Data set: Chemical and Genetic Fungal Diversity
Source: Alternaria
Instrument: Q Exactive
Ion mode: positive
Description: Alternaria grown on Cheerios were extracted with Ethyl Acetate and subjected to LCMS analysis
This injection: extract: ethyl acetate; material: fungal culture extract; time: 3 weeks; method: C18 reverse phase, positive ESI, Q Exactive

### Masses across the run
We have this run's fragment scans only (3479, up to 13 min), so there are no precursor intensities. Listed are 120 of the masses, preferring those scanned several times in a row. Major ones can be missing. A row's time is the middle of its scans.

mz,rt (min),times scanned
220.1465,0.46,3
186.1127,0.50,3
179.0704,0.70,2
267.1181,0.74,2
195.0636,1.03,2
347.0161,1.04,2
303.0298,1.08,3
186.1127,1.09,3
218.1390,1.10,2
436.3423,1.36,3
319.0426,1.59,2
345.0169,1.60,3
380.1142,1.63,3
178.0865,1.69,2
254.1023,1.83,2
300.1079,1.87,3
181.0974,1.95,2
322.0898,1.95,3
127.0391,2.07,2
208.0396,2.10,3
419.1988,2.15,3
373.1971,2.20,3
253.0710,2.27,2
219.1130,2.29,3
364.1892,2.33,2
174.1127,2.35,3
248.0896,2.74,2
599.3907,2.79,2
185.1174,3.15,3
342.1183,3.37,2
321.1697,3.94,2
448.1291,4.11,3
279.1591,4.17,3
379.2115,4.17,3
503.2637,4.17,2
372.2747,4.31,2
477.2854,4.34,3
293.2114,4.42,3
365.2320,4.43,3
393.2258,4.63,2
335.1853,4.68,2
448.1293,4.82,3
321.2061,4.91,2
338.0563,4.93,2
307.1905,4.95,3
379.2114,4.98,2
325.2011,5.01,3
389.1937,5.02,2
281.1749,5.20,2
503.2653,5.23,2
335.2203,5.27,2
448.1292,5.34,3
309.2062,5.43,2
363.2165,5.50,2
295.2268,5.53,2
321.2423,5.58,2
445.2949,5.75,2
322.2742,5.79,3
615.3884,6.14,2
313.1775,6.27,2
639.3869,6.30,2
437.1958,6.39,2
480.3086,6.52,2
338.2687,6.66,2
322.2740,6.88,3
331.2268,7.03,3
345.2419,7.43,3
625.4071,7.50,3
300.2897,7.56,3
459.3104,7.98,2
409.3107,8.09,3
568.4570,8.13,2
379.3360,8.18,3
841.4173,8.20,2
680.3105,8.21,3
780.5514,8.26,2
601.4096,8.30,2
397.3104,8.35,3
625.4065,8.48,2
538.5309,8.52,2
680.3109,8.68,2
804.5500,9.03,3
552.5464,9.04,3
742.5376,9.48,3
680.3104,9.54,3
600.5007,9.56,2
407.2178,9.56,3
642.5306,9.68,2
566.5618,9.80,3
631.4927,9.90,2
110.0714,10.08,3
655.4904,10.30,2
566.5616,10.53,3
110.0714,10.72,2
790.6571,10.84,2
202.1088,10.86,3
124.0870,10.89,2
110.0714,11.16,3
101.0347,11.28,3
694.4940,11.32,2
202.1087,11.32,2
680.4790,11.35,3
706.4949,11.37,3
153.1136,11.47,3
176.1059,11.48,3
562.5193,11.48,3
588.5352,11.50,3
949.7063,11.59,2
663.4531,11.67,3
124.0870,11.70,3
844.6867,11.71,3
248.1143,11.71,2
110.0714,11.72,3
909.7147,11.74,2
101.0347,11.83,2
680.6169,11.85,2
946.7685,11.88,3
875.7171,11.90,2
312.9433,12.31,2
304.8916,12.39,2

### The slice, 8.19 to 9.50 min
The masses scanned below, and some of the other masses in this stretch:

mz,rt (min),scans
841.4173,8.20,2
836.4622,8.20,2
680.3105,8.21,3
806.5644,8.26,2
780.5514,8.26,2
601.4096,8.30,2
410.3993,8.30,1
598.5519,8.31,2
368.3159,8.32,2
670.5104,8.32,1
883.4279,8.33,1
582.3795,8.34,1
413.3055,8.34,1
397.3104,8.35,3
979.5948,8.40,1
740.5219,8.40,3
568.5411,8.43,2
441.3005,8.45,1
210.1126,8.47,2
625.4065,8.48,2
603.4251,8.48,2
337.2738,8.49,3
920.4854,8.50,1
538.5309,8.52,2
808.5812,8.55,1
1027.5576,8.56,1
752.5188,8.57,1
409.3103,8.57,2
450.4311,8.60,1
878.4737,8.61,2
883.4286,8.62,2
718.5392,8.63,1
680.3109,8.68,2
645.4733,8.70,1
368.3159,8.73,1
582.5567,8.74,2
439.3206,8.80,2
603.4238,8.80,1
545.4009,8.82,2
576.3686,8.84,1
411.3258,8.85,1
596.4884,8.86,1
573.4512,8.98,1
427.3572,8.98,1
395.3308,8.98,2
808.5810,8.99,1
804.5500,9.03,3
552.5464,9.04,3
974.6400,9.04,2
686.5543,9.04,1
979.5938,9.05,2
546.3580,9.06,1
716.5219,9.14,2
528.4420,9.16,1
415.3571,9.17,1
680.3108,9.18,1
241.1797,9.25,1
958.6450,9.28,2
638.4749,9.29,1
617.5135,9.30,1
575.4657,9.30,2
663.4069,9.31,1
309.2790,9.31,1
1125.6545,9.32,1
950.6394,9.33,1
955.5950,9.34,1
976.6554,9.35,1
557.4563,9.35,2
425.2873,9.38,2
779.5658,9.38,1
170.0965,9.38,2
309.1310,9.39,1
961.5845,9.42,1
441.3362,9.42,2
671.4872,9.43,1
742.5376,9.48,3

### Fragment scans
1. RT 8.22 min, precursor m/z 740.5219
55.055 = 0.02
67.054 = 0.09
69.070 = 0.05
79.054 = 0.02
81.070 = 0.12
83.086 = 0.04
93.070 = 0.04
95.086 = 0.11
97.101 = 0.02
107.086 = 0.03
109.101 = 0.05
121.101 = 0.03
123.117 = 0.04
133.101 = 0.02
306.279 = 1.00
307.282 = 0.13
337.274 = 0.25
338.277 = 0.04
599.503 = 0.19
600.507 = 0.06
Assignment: Losses from the precursor: C2H8NO4P to 599.503. Fragments: 599.503 C39H67O4+, 337.274 C21H37O3+, 306.279 C20H36NO+, 95.086 C7H11+, 81.070 C6H9+, 67.054 C5H7+. C41H75NO8P+; most likely C41H74NO8P as [M+H]+. No structure assigned. Class: Glycerophospholipids.

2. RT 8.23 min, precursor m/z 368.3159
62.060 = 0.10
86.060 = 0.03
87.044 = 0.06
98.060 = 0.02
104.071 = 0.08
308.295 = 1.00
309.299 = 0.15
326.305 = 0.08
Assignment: Losses from the precursor: C2H4O2 to 308.295. Assigned product ions: 326.305 C20H40NO2+, 308.295 C20H38NO+, 104.071 C4H10NO2+, 87.044 C4H7O2+, 62.060 C2H8NO+. [M+H]+ of C22H41NO3; a weak lead is 2-[[(Z)-octadec-9-enoyl]amino]ethyl acetate, CCCCCCCCC=CCCCCCCCC(=O)NCCOC(C)=O or something close to it. Class: Fatty Acyls.

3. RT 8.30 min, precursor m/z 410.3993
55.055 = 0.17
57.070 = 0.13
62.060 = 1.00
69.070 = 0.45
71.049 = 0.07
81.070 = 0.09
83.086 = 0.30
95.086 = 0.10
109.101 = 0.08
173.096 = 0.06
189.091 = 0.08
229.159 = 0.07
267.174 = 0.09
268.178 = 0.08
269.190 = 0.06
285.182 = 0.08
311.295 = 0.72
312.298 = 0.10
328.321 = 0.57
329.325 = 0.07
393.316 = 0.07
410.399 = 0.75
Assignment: Assigned ions: 328.321 C20H42NO2+, 311.295 C20H39O2+, 62.060 C2H8NO+. Fragments are those of a N-acylethanolamine. Mass fits NAE 24:1, C26H51NO2, as [M+H]+.

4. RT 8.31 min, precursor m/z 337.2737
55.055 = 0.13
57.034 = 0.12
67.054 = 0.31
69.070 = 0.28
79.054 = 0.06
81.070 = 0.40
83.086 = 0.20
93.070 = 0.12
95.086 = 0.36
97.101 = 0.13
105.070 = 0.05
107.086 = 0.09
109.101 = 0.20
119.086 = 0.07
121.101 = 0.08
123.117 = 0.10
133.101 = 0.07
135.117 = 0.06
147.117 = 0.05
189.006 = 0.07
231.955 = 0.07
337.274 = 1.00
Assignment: Peaks explained: 95.086 C7H11+, 81.070 C6H9+. Tentatively the lipid MG 18:2 (C21H38O4, [M+H-H2O]+).

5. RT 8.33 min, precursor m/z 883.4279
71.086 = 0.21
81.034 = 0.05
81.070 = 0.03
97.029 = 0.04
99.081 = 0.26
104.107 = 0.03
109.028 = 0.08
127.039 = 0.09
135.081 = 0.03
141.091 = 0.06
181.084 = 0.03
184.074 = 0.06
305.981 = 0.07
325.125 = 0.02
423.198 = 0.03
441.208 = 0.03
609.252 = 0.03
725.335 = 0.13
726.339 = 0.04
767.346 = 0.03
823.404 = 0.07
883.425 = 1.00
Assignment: Small ions: 141.091 C8H13O2+, 127.039 C6H7O3+, 109.028 C6H5O2+, 99.081 C6H11O+, 71.086 C5H11+.

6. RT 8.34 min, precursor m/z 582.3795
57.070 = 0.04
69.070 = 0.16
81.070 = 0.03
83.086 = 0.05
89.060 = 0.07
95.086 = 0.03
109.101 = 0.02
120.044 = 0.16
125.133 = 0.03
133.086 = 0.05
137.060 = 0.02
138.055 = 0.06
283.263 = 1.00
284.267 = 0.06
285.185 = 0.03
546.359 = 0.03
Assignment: Peaks explained: 283.263 C18H35O2+, 138.055 C7H8NO2+, 120.044 C7H6NO+, 83.086 C6H11+, 69.070 C5H9+, 57.070 C4H9+. Level 4: C35H52NO6+.

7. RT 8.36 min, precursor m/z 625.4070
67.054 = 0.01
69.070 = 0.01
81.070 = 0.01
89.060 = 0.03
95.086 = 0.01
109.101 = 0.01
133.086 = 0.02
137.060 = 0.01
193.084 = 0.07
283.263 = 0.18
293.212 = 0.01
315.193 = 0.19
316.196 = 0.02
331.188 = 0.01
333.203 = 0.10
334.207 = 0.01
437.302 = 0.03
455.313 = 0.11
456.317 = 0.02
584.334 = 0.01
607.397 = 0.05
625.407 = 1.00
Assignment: Losses from the precursor: H2O to 607.397. Tentative composition C36H58NaO7+. Another ion of the same compound would help confirm this.

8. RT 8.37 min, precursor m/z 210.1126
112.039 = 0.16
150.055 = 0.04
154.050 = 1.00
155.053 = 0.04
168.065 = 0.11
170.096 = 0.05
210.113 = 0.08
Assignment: Losses from the precursor: C3H6 to 168.065, C4H8 to 154.050. Peaks explained: 154.050 C7H8NO3+, 112.039 C5H6NO2+. C11H16NO3+; most likely C11H15NO3 as [M+H]+. No structure assigned.

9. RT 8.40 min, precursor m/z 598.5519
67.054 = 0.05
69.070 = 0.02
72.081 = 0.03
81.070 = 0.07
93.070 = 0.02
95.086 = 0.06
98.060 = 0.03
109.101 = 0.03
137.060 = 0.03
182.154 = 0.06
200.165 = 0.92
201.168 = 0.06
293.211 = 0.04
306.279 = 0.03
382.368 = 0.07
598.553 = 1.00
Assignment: Fragments: 382.368 C24H48NO2+, 200.165 C11H22NO2+, 95.086 C7H11+, 81.070 C6H9+. Tentative composition C35H72N3O4+.

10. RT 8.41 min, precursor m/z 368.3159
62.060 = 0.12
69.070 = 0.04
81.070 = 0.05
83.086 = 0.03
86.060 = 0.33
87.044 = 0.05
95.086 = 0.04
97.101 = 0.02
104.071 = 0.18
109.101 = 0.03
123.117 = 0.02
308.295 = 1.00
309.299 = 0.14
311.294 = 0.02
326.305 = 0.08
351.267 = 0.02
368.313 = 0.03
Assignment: Losses from the precursor: C2H4O2 to 308.295. [M+H]+ of C22H41NO3; a weak lead is 2-[[(Z)-octadec-9-enoyl]amino]ethyl acetate, CCCCCCCCC=CCCCCCCCC(=O)NCCOC(C)=O or something close to it. Class: Fatty Acyls.

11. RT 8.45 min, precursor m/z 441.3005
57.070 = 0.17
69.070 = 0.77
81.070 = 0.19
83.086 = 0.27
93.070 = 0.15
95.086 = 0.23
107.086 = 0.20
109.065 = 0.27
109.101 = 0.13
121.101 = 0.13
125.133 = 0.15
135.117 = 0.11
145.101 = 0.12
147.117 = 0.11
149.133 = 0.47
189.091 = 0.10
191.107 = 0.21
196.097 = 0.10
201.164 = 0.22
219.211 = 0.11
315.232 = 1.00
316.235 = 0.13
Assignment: Fragments: 315.232 C21H31O2+, 69.070 C5H9+. C28H41O4+; most likely C28H40O4 as [M+H]+. No structure assigned.
Candidates for C28H40O4 [M+H]+, with the chance of each:
  Jiangxienone, CC(C)C(C)C=CC(C)C1CCC2C(=CC(=O)OC3(C)CCC=CC3=O)C(=O)CCC21C: 17%
  not listed: 83%

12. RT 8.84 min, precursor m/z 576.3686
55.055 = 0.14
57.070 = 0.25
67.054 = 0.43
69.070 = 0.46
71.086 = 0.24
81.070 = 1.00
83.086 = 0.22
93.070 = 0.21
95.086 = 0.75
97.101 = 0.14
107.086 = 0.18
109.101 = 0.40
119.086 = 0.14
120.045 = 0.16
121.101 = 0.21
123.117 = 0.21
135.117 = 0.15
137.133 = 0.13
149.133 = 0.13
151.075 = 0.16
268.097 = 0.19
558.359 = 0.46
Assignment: Assigned product ions: 558.359 C36H48NO4+, 95.086 C7H11+, 81.070 C6H9+, 69.070 C5H9+. Level 4: C36H50NO5+.

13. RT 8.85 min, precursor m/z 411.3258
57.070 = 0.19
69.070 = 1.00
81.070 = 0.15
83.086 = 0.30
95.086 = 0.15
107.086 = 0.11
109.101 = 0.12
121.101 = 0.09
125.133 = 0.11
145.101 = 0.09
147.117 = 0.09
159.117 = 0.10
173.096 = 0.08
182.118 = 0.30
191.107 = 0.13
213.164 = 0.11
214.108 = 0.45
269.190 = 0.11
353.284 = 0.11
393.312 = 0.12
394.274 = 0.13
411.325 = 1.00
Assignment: Fragments: 83.086 C6H11+, 69.070 C5H9+, 57.070 C4H9+. Composition C28H43O2+; not identified further. Class: Steroids and steroid derivatives.

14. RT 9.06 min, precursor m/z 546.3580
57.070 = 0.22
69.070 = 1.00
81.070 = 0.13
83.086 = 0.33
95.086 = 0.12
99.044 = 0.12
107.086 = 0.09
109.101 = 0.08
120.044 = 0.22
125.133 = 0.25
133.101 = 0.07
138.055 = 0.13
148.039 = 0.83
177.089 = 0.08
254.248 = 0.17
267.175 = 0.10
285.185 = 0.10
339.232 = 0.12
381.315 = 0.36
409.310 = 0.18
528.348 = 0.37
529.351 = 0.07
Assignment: Assigned product ions: 528.348 C35H46NO3+, 148.039 C8H6NO2+, 69.070 C5H9+. The ion is best explained as C35H48NO4+.

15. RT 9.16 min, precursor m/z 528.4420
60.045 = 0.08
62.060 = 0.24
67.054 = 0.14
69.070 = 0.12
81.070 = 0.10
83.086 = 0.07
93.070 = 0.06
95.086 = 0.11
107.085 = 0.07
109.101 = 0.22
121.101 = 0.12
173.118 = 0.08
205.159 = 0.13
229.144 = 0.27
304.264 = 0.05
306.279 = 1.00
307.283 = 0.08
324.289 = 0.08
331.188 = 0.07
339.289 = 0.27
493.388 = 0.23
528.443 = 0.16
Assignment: Assigned product ions: 339.289 C21H39O3+, 306.279 C20H36NO+. Ion C34H58NO3+; neutral C34H57NO3, RDBE 7; structure open.

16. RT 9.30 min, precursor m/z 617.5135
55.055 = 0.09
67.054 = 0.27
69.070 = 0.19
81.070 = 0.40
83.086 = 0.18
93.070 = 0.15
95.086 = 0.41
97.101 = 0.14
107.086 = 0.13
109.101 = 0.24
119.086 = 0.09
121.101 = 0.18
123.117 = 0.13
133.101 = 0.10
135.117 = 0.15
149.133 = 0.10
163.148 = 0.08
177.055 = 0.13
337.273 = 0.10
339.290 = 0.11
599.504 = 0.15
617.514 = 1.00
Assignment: Losses from the precursor: H2O to 599.504. Fragments: 109.101 C8H13+, 95.086 C7H11+, 81.070 C6H9+, 67.054 C5H7+. Tentative composition C39H69O5+.

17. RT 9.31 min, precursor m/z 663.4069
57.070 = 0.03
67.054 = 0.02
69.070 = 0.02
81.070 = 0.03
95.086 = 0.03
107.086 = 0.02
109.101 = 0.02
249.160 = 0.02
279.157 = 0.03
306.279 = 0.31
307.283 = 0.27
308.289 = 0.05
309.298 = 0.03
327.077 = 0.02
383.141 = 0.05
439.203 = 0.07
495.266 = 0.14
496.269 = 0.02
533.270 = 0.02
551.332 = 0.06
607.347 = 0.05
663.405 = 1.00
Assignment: Small ions: 109.101 C8H13+, 95.086 C7H11+, 81.070 C6H9+, 67.054 C5H7+, 57.070 C4H9+.

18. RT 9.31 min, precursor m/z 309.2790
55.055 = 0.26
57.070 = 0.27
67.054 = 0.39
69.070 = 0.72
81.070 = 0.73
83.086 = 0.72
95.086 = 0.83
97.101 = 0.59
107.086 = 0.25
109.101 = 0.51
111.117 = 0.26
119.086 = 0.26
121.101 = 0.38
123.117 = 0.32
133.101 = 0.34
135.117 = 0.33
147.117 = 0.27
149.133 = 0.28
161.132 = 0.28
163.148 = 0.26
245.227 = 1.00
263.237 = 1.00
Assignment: Losses: C2H6O (ethanol) to 263.237. Lipid FA 18:2 ethyl ester (C20H36O2, [M+H]+), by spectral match. The chain is known only by its carbons and double bonds. Class: fatty acid ester.

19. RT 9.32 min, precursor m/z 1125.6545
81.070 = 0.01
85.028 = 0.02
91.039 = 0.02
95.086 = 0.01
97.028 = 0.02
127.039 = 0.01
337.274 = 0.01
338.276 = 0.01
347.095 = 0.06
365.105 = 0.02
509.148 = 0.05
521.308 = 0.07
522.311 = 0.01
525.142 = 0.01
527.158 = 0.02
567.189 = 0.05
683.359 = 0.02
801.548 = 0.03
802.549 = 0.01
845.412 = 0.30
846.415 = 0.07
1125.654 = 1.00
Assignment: Small ions: 97.028 C5H5O2+, 91.039 C3H7O3+, 85.028 C4H5O2+.

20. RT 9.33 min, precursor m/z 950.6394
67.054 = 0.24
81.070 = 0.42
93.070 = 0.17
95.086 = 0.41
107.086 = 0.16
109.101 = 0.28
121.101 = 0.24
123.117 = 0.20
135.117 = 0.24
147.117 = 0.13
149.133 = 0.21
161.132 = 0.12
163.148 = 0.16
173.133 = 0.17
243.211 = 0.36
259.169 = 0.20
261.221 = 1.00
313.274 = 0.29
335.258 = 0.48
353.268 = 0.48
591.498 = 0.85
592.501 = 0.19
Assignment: Small ions: 135.117 C10H15+, 109.101 C8H13+, 95.086 C7H11+, 81.070 C6H9+, 67.054 C5H7+.

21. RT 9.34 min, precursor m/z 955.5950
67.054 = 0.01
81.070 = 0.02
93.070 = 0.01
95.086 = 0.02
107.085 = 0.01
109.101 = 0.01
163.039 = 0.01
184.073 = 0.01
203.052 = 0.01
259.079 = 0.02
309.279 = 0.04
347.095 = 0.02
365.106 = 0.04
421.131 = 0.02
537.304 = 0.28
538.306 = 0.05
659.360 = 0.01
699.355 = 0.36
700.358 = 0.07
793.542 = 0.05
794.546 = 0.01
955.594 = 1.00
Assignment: Losses from the precursor: C6H10O5 to 793.542. Tentative composition C49H88NaO16+.

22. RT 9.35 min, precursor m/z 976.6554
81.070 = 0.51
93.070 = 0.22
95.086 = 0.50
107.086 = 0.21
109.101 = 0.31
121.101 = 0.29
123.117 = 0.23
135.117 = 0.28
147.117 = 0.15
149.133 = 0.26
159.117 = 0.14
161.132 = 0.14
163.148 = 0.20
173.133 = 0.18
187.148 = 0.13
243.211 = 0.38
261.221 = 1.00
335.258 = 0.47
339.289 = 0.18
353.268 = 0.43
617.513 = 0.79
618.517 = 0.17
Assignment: Small ions: 149.133 C11H17+, 135.117 C10H15+, 109.101 C8H13+, 95.086 C7H11+, 81.070 C6H9+.

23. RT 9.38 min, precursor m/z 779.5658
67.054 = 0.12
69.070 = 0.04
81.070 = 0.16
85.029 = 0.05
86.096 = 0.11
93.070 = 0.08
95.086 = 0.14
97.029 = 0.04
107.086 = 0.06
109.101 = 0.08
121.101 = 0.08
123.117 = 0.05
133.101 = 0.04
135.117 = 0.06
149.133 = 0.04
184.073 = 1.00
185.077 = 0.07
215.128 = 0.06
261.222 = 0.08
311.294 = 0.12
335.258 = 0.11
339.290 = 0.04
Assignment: Small ions: 109.101 C8H13+, 95.086 C7H11+, 86.096 C5H12N+, 81.070 C6H9+, 67.054 C5H7+.

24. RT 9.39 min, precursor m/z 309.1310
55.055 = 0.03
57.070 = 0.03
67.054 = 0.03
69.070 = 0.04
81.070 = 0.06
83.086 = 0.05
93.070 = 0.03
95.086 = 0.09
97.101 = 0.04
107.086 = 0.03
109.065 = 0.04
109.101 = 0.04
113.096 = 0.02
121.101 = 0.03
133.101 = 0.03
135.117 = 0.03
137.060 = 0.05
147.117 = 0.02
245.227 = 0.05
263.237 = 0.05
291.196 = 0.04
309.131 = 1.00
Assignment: Fragments: 137.060 C8H9O2+, 97.101 C7H13+, 95.086 C7H11+, 83.086 C6H11+, 81.070 C6H9+, 69.070 C5H9+. C14H22NaO6+; most likely C14H22O6 as [M+Na]+. No structure assigned.

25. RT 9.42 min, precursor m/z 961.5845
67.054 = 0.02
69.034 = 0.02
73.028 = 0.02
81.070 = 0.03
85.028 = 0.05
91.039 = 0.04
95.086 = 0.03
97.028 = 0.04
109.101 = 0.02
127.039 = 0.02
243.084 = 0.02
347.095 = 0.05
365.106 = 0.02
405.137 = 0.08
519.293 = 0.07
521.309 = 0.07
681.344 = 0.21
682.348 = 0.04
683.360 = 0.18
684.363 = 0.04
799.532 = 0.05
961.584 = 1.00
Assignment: Losses from the precursor: C6H10O5 to 799.532. Tentative composition C48H85N2O17+. Another ion of the same compound would help confirm this.

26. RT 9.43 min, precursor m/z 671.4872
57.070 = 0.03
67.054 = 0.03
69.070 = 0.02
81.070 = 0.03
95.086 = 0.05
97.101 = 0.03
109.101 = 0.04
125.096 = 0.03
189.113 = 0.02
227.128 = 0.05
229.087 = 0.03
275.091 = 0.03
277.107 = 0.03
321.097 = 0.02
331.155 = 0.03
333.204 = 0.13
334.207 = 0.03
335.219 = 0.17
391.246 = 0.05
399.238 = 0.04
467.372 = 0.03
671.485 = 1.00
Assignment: Tentative composition C39H68NaO7+. This scan alone may not settle the call.

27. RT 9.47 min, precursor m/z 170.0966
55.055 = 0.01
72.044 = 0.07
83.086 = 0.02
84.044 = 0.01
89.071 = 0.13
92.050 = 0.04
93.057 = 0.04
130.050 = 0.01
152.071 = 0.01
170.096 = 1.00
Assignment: Losses from the precursor: C6H6 to 92.050. Composition C12H12N+; not identified further.

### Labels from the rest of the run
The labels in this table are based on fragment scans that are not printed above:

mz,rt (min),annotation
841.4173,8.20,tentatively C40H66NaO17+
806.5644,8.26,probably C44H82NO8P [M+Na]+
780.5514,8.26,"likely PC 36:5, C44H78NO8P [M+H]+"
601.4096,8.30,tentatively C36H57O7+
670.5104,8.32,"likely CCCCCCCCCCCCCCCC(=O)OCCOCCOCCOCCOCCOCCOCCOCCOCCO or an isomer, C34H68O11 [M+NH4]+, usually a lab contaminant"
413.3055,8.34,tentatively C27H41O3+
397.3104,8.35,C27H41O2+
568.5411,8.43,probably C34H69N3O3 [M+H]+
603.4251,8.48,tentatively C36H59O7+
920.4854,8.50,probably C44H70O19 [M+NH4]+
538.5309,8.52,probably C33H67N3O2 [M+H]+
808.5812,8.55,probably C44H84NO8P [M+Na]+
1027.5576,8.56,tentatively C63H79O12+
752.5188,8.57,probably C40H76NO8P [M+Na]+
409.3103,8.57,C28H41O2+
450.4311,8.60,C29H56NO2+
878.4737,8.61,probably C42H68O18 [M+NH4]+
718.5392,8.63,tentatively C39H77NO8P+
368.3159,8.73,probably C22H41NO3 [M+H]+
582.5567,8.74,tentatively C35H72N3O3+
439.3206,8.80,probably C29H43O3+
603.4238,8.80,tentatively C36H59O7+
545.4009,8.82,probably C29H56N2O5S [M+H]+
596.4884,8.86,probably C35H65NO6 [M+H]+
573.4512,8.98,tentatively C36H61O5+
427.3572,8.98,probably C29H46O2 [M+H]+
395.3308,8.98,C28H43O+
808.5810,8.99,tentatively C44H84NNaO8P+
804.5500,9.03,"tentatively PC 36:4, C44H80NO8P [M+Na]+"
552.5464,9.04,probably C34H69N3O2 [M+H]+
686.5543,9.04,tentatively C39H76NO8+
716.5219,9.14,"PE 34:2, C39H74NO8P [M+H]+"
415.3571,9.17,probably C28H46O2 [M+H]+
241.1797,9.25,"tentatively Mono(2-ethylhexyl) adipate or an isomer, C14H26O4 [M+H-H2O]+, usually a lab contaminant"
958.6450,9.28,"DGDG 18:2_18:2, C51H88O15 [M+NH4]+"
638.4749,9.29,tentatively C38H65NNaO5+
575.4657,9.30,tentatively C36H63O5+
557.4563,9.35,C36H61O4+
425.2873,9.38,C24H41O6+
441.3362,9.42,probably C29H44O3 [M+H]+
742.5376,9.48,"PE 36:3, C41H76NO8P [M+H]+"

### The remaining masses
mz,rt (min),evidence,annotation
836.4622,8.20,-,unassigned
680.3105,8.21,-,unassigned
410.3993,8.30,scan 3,"NAE 24:1, C26H51NO2 [M+H]+"
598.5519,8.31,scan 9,tentatively C35H72N3O4+
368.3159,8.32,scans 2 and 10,"tentatively 2-[[(Z)-octadec-9-enoyl]amino]ethyl acetate or an isomer, C22H41NO3 [M+H]+, usually a lab contaminant"
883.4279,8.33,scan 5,unassigned
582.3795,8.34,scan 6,C35H52NO6+
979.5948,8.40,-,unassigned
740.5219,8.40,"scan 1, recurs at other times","probably C41H74NO8P [M+H]+ (perhaps background, or a peak's tail)"
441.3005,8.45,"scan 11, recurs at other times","probably C28H40O4 [M+H]+ (perhaps background, or a peak's tail)"
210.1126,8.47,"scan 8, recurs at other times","probably C11H15NO3 [M+H]+ (perhaps background, or a peak's tail)"
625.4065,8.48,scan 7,tentatively C36H58NaO7+
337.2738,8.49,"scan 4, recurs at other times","tentatively MG 18:2, C21H38O4 [M+H-H2O]+ (perhaps background, or a peak's tail)"
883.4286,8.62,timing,probably [M+Na]+ of the molecule that gives 878.4737 (C42H68O18)
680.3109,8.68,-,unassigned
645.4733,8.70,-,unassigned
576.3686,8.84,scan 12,C36H50NO5+
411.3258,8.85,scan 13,C28H43O2+
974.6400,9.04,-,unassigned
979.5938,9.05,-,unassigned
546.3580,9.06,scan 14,C35H48NO4+
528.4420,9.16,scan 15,C34H58NO3+
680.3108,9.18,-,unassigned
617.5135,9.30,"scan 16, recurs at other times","tentatively C39H69O5+ (perhaps background, or a peak's tail)"
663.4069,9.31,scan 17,unassigned
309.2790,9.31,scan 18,"putatively FA 18:2 ethyl ester, C20H36O2 [M+H]+"
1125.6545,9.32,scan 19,unassigned
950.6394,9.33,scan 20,unassigned
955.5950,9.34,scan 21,tentatively C49H88NaO16+
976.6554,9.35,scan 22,unassigned
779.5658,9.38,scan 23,unassigned
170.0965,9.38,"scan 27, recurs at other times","probably C12H12N+ (perhaps background, or a peak's tail)"
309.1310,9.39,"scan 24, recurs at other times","probably C14H22O6 [M+Na]+ (perhaps background, or a peak's tail)"
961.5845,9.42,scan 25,tentatively C48H85N2O17+
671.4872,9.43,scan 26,tentatively C39H68NaO7+

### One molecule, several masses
- At 8.61 min, 2 masses probably come from one molecule, C42H68O18: 878.4737 [M+NH4]+ and 883.4286 [M+Na]+.